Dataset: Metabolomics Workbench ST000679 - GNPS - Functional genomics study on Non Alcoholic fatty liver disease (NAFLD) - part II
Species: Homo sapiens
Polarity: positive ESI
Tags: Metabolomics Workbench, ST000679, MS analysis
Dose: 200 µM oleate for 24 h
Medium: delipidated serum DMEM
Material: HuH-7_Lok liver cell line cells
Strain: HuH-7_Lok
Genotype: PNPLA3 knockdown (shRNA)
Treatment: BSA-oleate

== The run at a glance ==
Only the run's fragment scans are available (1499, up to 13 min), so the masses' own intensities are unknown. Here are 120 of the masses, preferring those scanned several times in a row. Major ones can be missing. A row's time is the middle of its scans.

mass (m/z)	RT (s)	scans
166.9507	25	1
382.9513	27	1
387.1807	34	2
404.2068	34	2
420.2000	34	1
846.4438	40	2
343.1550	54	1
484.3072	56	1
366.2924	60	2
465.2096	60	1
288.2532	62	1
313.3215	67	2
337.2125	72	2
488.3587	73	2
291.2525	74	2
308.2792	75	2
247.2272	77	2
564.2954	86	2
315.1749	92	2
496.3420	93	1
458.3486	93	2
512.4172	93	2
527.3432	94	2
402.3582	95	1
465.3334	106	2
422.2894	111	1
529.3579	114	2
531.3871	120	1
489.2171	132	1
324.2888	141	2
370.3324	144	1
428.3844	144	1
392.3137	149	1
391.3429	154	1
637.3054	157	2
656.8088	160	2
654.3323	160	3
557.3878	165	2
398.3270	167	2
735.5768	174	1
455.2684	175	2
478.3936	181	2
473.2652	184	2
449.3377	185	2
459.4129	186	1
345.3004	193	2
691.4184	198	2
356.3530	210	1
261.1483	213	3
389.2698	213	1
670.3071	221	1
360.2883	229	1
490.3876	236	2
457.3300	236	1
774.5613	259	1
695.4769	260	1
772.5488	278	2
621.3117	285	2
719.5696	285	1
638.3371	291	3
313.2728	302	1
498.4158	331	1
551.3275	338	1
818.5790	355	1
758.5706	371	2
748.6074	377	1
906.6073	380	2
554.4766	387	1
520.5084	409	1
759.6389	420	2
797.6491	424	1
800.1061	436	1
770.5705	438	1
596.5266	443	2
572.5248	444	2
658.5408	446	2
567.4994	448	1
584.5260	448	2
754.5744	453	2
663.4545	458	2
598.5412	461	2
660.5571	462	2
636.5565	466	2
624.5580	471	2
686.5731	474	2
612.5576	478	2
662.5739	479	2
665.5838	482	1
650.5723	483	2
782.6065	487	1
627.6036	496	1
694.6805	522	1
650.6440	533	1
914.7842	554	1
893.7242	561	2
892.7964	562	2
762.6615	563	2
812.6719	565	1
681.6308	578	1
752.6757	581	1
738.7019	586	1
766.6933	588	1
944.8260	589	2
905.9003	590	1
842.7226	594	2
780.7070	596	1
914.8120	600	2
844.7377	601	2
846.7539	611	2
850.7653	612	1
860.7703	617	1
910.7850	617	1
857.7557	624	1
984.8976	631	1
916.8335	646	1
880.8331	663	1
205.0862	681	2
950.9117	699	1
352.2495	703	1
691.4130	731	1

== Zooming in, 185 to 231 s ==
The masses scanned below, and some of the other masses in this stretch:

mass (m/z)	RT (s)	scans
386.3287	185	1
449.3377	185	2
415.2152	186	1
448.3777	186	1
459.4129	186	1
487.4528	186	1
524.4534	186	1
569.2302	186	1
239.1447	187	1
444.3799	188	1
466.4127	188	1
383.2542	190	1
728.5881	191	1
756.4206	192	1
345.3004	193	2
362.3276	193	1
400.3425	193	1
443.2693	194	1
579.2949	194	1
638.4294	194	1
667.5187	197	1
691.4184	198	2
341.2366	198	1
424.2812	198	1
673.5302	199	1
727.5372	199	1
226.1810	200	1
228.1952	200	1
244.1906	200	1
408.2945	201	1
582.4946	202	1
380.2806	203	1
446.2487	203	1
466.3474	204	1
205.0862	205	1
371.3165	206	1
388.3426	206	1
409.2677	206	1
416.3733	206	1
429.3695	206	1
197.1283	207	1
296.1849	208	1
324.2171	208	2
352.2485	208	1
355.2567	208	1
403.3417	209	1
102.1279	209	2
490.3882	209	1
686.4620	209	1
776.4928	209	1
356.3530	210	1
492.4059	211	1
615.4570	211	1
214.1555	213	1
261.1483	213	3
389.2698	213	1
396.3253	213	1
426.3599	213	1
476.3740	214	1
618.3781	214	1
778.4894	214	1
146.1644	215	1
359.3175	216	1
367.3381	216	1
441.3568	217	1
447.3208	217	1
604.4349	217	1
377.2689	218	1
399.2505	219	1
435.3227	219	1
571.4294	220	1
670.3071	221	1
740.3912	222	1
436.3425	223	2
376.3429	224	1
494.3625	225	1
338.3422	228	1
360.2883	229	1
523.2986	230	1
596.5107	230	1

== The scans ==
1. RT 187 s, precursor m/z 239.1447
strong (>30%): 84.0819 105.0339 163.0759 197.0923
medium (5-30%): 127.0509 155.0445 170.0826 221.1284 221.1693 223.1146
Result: Unassigned.

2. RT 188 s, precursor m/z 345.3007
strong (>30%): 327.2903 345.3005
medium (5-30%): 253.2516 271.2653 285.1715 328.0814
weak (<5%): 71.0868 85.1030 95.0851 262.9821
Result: Tentatively the lipid MG 17:0 (C20H40O4, [M+H]+).
Peak assignments: m/z 95.0851 C7H11+; m/z 253.2516 C17H33O+ loss of C3H8O3; m/z 271.2653 C17H35O2+ loss of C3H6O2; m/z 327.2903 C20H39O3+ loss of H2O; m/z 345.3005 C20H41O4+ precursor

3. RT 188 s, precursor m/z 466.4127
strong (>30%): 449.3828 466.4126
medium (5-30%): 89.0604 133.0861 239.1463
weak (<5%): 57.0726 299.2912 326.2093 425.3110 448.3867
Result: C25H56NO6+; most likely C25H52O6 as [M+NH4]+. No structure assigned. This scan alone may not settle the call.
Peak assignments: m/z 449.3828 C25H53O6+ loss of NH3; m/z 466.4126 C25H56NO6+ precursor
Candidates for C25H52O6 [M+NH4]+, with the chance of each: CCCCCCCCCCCCCCCOCCOCCOCCOCCOCCO (48%); other (52%)

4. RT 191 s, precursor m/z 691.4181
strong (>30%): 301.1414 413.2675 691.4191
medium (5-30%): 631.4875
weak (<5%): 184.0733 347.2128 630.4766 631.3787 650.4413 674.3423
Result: Best ion formula, uncertain: C40H60NaO8+.
Peak assignments: m/z 301.1414 C16H22NaO4+; m/z 691.4191 C40H60NaO8+ precursor

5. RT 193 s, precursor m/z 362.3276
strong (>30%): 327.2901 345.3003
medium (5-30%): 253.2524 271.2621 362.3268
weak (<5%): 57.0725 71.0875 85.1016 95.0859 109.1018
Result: Appears at about the same time as scan 2, and together they fit one molecule, C20H40O4, as [M+H]+ there and [M+NH4]+ here. Likely the lipid MG 17:0 (C20H40O4, [M+NH4]+).
Peak assignments: m/z 95.0859 C7H11+; m/z 253.2524 C17H33O+; m/z 271.2621 C17H35O2+ loss of C3H9NO2; m/z 327.2901 C20H39O3+ loss of H2O + NH3; m/z 345.3003 C20H41O4+ loss of NH3; m/z 362.3268 C20H44NO4+ precursor

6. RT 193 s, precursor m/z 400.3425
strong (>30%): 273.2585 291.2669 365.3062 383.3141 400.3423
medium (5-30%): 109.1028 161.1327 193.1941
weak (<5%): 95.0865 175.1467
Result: Ion formula C23H46NO4+; adduct and structure open.
Peak assignments: m/z 95.0865 C7H11+; m/z 161.1327 C12H17+; m/z 193.1941 C14H25+; m/z 273.2585 C20H33+; m/z 291.2669 C20H35O+; m/z 365.3062 C23H41O3+ loss of H2O + NH3; m/z 383.3141 C23H43O4+ loss of NH3; m/z 400.3423 C23H46NO4+ precursor

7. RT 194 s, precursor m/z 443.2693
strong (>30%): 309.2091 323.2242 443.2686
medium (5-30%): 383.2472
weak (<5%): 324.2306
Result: Losses from the precursor: C2H4O2 to 383.2472. Ranked ion formulas (unconfirmed): C21H39N4O4S+ 0.09.

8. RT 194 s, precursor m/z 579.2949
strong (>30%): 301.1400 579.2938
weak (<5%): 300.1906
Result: Best ion formula, uncertain: C32H44NaO8+.
Peak assignments: m/z 301.1400 C16H22NaO4+; m/z 579.2938 C32H44NaO8+ precursor

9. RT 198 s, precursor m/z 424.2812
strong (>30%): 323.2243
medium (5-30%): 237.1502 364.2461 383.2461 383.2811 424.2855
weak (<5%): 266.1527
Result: Ranked ion formulas (unconfirmed): C20H43NO6P+ 0.29.

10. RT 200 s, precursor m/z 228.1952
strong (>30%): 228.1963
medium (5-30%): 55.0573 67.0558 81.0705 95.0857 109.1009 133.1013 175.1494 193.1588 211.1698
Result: Ion formula C13H26NO2+; adduct and structure open.
Peak assignments: m/z 81.0705 C6H9+; m/z 95.0857 C7H11+; m/z 109.1009 C8H13+; m/z 133.1013 C10H13+; m/z 175.1494 C13H19+ loss of 2 H2O + NH3; m/z 193.1588 C13H21O+ loss of H2O + NH3; m/z 211.1698 C13H23O2+ loss of NH3; m/z 228.1963 C13H26NO2+ precursor

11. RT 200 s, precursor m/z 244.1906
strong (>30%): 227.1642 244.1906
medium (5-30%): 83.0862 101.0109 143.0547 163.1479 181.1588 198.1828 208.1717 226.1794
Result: Ion formula C13H26NO3+; adduct and structure open.
Peak assignments: m/z 83.0862 C6H11+; m/z 163.1479 C12H19+; m/z 181.1588 C12H21O+ loss of CH5NO2; m/z 226.1794 C13H24NO2+ loss of H2O; m/z 227.1642 C13H23O3+ loss of NH3; m/z 244.1906 C13H26NO3+ precursor
Candidates for C13H25NO3 [M+H]+, with the chance of each: 13-amino-13-oxotridecanoic acid, NC(=O)CCCCCCCCCCCC(=O)O (in silico) (11%); other (89%)

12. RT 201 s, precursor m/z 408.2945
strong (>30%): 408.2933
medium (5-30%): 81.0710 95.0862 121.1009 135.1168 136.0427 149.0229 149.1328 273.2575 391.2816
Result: C24H42NO2S+; most likely C24H41NO2S as [M+H]+. No structure assigned.
Peak assignments: m/z 81.0710 C6H9+; m/z 95.0862 C7H11+; m/z 121.1009 C9H13+; m/z 135.1168 C10H15+; m/z 136.0427 C4H10NO2S+; m/z 149.1328 C11H17+; m/z 273.2575 C20H33+; m/z 408.2933 C24H42NO2S+ precursor
Candidates for C24H41NO2S [M+H]+, with the chance of each: COC(=O)C(CS)NCC=C(C)CCC=C(C)CCC=C(C)CCC=C(C)C (48%); COC(=O)C(N)CSCC=C(C)CCC=C(C)CCC=C(C)CCC=C(C)C (5%); COC(=O)C(N)CSC(C=C(C)CCC=C(C)C)CC=C(C)CCC=C(C)C (4%); other (43%)

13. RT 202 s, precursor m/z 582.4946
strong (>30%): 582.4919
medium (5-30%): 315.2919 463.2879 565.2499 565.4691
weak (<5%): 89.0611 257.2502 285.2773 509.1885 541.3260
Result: Losses from the precursor: NH3 to 565.4691.

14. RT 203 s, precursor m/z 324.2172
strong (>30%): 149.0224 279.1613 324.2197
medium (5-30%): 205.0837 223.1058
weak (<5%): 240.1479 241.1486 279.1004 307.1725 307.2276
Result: Best ion formula, uncertain: C18H30NO4+. This spectrum alone may not be enough to confirm it.

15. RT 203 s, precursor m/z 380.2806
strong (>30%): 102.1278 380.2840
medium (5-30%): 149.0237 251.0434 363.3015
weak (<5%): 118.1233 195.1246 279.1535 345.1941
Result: Ranked ion formulas (unconfirmed): C22H38NO4+ 0.66. Under C22H38NO4+: fragments: 149.0237 C8H5O3+, 102.1278 C6H16N+.

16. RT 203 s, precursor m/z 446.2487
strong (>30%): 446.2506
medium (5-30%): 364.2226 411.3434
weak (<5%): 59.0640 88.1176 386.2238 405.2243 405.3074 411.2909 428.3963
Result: Appears at about the same time as scan 12, and together they fit one molecule, C24H41NO2S, as [M+H]+ there and [M+K]+ here. The ion is then C24H41KNO2S+.
Peak assignments: m/z 405.2243 C22H38KO2S+ loss of C2H3N; m/z 446.2506 C24H41KNO2S+ precursor

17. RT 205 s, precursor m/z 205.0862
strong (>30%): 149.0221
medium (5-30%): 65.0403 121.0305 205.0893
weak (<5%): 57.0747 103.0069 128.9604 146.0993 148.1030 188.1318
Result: Best ion formula, uncertain: C12H13O3+. This scan alone may not settle the call.

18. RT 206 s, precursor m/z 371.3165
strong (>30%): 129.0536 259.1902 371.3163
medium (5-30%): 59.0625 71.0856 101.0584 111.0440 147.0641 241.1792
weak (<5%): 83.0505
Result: Ion formula C22H43O4+; adduct and structure open. This scan alone may not settle the call.

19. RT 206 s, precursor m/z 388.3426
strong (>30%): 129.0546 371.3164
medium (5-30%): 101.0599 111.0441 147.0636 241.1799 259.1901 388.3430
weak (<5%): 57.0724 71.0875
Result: Ion formula C22H46NO4+; adduct and structure open.
Peak assignments: m/z 101.0599 C5H9O2+; m/z 111.0441 C6H7O2+; m/z 129.0546 C6H9O3+; m/z 259.1901 C14H27O4+; m/z 371.3164 C22H43O4+ loss of NH3; m/z 388.3430 C22H46NO4+ precursor

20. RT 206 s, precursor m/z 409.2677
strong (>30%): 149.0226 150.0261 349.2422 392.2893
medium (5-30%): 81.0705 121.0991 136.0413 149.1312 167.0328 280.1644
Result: By mass alone: 81.0705 C6H9+.

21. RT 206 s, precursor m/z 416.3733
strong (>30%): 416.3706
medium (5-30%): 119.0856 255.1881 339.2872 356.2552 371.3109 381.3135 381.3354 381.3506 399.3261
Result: Losses from the precursor: H2O + NH3 to 381.3354. By mass alone: 119.0856 C9H11+.

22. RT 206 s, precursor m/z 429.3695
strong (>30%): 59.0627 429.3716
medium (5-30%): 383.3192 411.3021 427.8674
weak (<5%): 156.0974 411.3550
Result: Ion formula C24H49N2O4+; adduct and structure open. Another ion of the same compound would help confirm this.

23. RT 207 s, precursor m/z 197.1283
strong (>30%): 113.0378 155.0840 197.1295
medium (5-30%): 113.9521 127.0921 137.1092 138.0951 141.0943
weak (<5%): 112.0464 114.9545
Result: Best ion formula, uncertain: C10H17N2O2+. This scan alone may not settle the call.

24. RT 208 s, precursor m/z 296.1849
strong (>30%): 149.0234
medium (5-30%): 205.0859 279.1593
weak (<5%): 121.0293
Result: [M+NH4]+ of C16H22O4; probably Dibutyl phthalate, CCCCOC(=O)c1ccccc1C(=O)OCCCC or a near isomer.
Peak assignments: m/z 149.0234 C8H5O3+; m/z 279.1593 C16H23O4+ loss of NH3
Candidates for C16H22O4 [M+NH4]+, with the chance of each: Dibutyl phthalate, CCCCOC(=O)c1ccccc1C(=O)OCCCC (45%); Diisobutyl phthalate, CC(C)COC(=O)c1ccccc1C(=O)OCC(C)C (3%); other (52%)

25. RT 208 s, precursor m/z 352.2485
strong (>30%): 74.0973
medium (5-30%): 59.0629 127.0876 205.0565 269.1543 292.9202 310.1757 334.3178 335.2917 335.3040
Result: By mass alone: 127.0876 C6H11N2O+, 74.0973 C4H12N+.

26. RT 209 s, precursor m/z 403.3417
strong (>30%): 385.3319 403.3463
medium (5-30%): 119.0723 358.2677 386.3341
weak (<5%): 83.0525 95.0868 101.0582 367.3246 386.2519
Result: Losses from the precursor: H2O to 385.3319. Ranked ion formulas (unconfirmed): C23H47O5+ 0.82; C24H43N4O+ 0.15. If right, neutral C23H46O5, [M+H]+.

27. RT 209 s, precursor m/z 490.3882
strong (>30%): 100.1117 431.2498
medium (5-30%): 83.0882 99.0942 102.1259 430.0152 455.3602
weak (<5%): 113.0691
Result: Best ion formula, uncertain: C30H52NO4+.

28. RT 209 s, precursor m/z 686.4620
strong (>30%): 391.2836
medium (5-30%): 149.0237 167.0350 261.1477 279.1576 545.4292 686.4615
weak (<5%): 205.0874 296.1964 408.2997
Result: Best ion formula, uncertain: C40H64NO8+. Another ion of the same compound would help confirm this.
Peak assignments: m/z 149.0237 C8H5O3+; m/z 167.0350 C8H7O4+; m/z 205.0874 C12H13O3+; m/z 261.1477 C16H21O3+; m/z 279.1576 C16H23O4+; m/z 391.2836 C24H39O4+; m/z 686.4615 C40H64NO8+ precursor

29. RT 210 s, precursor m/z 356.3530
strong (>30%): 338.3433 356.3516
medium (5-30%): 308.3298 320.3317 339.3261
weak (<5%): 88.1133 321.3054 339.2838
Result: C22H46NO2+; most likely C22H45NO2 as [M+H]+. No structure assigned.
Peak assignments: m/z 308.3298 C21H42N+ loss of CH4O2; m/z 320.3317 C22H42N+ loss of 2 H2O; m/z 338.3433 C22H44NO+ loss of H2O; m/z 339.3261 C22H43O2+ loss of NH3; m/z 356.3516 C22H46NO2+ precursor

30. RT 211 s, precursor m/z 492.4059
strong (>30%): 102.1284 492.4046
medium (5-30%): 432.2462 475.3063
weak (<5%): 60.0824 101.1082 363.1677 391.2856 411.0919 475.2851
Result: Best ion formula, uncertain: C30H54NO4+. This scan alone may not settle the call.

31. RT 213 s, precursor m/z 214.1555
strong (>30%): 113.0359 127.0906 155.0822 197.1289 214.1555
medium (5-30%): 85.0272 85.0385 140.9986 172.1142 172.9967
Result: Best ion formula, uncertain: C10H20N3O2+. This spectrum alone may not be enough to confirm it.
Peak assignments: m/z 155.0822 C7H11N2O2+ loss of C3H9N; m/z 197.1289 C10H17N2O2+ loss of NH3; m/z 214.1555 C10H20N3O2+ precursor

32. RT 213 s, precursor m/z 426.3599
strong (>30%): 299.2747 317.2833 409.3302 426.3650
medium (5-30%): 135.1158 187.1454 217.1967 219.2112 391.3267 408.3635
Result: Ranked ion formulas (unconfirmed): C25H48NO4+ 0.62. Under C25H48NO4+: assigned ions: 409.3302 C25H45O4+, 317.2833 C22H37O+, 299.2747 C22H35+, 219.2112 C16H27+, 217.1967 C16H25+.

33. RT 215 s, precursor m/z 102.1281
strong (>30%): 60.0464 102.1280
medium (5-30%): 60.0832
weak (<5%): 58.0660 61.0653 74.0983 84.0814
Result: Best ion formula, uncertain: C6H16N+.

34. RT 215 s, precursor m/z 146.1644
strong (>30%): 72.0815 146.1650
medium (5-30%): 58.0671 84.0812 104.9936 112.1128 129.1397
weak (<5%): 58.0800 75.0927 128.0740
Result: Neutral formula C7H19N3 ([M+H]+); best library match spermidine, SMILES NCCCCNCCCN.
Peak assignments: m/z 72.0815 C4H10N+ loss of C3H10N2; m/z 75.0927 C3H11N2+ loss of C4H9N; m/z 129.1397 C7H17N2+ loss of NH3; m/z 146.1650 C7H20N3+ precursor

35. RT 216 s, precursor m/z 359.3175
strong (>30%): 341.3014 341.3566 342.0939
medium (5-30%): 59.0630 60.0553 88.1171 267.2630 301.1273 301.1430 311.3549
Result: Best ion formula, uncertain: C21H43O4+.

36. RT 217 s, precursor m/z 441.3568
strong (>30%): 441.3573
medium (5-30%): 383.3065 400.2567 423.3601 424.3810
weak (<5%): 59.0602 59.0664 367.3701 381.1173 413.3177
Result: By mass alone: 59.0602 C2H7N2+.

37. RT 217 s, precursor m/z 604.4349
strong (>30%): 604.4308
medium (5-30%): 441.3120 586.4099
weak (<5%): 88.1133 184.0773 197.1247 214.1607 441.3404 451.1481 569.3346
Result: Likely the lipid PC O-24:2 (C32H62NO7P, [M+H]+).

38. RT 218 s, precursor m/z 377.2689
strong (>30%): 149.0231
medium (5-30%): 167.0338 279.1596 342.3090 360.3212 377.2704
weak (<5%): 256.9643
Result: C23H37O4+; most likely C23H36O4 as [M+H]+. No structure assigned.
Peak assignments: m/z 149.0231 C8H5O3+; m/z 167.0338 C8H7O4+; m/z 279.1596 C16H23O4+ loss of C7H14; m/z 377.2704 C23H37O4+ precursor
Candidates for C23H36O4 [M+H]+, with the chance of each: 2-O-heptan-2-yl 1-O-octyl benzene-1,2-dicarboxylate, CCCCCCCCOC(=O)c1ccccc1C(=O)OC(C)CCCCC (21%); CCCCCCCCOC(=O)c1ccccc1C(=O)OC(C)CCC(C)C (10%); CCCCCCCCOC(=O)c1ccccc1C(=O)OC(C(C)C)C(C)C (5%); 2-pentadecoxycarbonylbenzoic acid, CCCCCCCCCCCCCCCOC(=O)c1ccccc1C(=O)O (5%); other (59%)

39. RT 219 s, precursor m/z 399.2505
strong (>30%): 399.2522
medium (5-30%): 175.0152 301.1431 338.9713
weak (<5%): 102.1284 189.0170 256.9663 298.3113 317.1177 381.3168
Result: Comes out with scan 38, and together they fit one molecule, C23H36O4, as [M+H]+ there and [M+Na]+ here. So this ion is probably C23H36NaO4+.
Peak assignments: m/z 189.0170 C8H6NaO4+; m/z 301.1431 C16H22NaO4+ loss of C7H14; m/z 399.2522 C23H36NaO4+ precursor
Candidates for C23H36O4 [M+Na]+, with the chance of each: 1-O-heptyl 2-O-octyl benzene-1,2-dicarboxylate, CCCCCCCCOC(=O)c1ccccc1C(=O)OCCCCCCC (in silico) (6%); CCCCCCCCOC(=O)c1ccccc1C(=O)OC(C(C)C)C(C)C (6%); 2-O-heptan-2-yl 1-O-octyl benzene-1,2-dicarboxylate, CCCCCCCCOC(=O)c1ccccc1C(=O)OC(C)CCCCC (4%); other (84%)

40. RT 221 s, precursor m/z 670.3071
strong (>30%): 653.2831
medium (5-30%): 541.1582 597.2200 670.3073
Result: Losses from the precursor: NH3 to 653.2831. Ranked ion formulas (unconfirmed): C32H48NO14+ 0.63. If right, neutral C32H44O14, [M+NH4]+. Under C32H48NO14+: peaks explained: 653.2831 C32H45O14+, 597.2200 C28H37O14+, 541.1582 C24H29O14+.

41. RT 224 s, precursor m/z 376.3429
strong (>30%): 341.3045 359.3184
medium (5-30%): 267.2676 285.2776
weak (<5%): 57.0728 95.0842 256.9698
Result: C21H46NO4+; most likely C21H42O4 as [M+NH4]+. No structure assigned. Likely class: Glycerolipids.
Peak assignments: m/z 267.2676 C18H35O+; m/z 285.2776 C18H37O2+ loss of C3H9NO2; m/z 341.3045 C21H41O3+ loss of H2O + NH3; m/z 359.3184 C21H43O4+ loss of NH3

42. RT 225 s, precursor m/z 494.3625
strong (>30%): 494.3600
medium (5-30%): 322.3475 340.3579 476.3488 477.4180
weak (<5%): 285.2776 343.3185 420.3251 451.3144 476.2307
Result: Likely the lipid LPE O-20:1 (C25H52NO6P, [M+H]+).
Peak assignments: m/z 285.2776 C18H37O2+; m/z 322.3475 C22H44N+; m/z 340.3579 C22H46NO+; m/z 420.3251 C22H47NO4P+ loss of C3H6O2; m/z 476.3488 C25H51NO5P+ loss of H2O; m/z 494.3600 C25H53NO6P+ precursor

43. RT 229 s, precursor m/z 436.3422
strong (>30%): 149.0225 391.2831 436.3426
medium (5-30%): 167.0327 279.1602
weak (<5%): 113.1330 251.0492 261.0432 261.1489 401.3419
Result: C26H46NO4+; most likely C26H42O4 as [M+NH4]+. No structure assigned.
Peak assignments: m/z 113.1330 C8H17+; m/z 149.0225 C8H5O3+; m/z 279.1602 C16H23O4+; m/z 391.2831 C24H39O4+ loss of C2H7N; m/z 436.3426 C26H46NO4+ precursor

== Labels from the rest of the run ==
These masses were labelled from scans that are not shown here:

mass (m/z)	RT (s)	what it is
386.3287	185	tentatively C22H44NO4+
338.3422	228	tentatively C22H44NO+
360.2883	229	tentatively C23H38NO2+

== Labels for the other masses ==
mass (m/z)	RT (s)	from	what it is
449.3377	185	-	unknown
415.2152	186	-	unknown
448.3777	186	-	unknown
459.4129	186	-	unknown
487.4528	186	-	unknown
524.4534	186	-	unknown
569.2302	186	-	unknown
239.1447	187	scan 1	unknown
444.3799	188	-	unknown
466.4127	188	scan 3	probably C25H52O6 [M+NH4]+
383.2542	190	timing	probably [M+K]+ of the molecule that gives 362.3276 (likely MG 17:0)
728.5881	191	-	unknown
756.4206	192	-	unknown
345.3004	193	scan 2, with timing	probably [M+H]+ of the molecule that gives 362.3276 (likely MG 17:0)
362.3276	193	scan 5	likely MG 17:0, C20H40O4 [M+NH4]+
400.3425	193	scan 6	C23H46NO4+
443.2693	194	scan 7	unknown
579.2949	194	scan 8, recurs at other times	tentatively C32H44NaO8+ (perhaps background, or a peak's tail)
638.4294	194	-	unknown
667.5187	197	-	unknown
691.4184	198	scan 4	tentatively C40H60NaO8+
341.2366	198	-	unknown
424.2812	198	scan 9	unknown
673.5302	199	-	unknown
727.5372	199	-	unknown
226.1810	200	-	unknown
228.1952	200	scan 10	C13H26NO2+
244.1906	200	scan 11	C13H26NO3+
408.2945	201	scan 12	probably C24H41NO2S [M+H]+
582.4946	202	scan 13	unknown
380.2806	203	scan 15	unknown
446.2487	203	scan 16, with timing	probably [M+K]+ of the molecule that gives 408.2945 (C24H41NO2S)
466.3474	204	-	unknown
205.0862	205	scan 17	tentatively C12H13O3+
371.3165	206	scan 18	probably C22H43O4+
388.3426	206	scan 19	C22H46NO4+
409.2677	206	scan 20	unknown
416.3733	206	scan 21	unknown
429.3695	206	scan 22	probably C24H49N2O4+
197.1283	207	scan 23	tentatively C10H17N2O2+
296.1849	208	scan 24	likely Dibutyl phthalate or an isomer, C16H22O4 [M+NH4]+, usually a lab contaminant
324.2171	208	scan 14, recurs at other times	tentatively C18H30NO4+ (perhaps background, or a peak's tail)
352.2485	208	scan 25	unknown
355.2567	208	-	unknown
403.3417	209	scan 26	unknown
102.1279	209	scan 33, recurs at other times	tentatively C6H16N+ (perhaps background, or a peak's tail)
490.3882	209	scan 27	tentatively C30H52NO4+
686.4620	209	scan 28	tentatively C40H64NO8+
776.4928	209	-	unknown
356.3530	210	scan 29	probably C22H45NO2 [M+H]+
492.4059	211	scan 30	tentatively C30H54NO4+
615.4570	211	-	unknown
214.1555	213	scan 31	tentatively C10H20N3O2+
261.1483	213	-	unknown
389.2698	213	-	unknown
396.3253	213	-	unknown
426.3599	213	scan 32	unknown
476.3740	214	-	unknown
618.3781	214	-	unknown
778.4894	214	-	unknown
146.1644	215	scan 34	putatively spermidine, C7H19N3 [M+H]+
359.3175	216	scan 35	tentatively C21H43O4+
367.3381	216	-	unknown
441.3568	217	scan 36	unknown
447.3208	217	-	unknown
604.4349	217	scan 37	likely PC O-24:2, C32H62NO7P [M+H]+
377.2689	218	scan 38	probably C23H36O4 [M+H]+
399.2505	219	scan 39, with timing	probably [M+Na]+ of the molecule that gives 377.2689 (C23H36O4)
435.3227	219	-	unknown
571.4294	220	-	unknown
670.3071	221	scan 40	unknown
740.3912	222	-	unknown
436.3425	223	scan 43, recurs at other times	probably C26H42O4 [M+NH4]+ (perhaps background, or a peak's tail)
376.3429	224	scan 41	probably C21H42O4 [M+NH4]+
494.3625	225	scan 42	likely LPE O-20:1, C25H52NO6P [M+H]+
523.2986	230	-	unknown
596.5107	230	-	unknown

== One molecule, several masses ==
- At 193 s, 3 masses probably come from one molecule, likely MG 17:0 (C20H40O4): 362.3276 [M+NH4]+, 345.3004 [M+H]+ and 383.2542 [M+K]+.
- At 201 s, 2 masses probably come from one molecule, C24H41NO2S: 408.2945 [M+H]+ and 446.2487 [M+K]+.
- At 218 s, 2 masses probably come from one molecule, C23H36O4: 377.2689 [M+H]+ and 399.2505 [M+Na]+.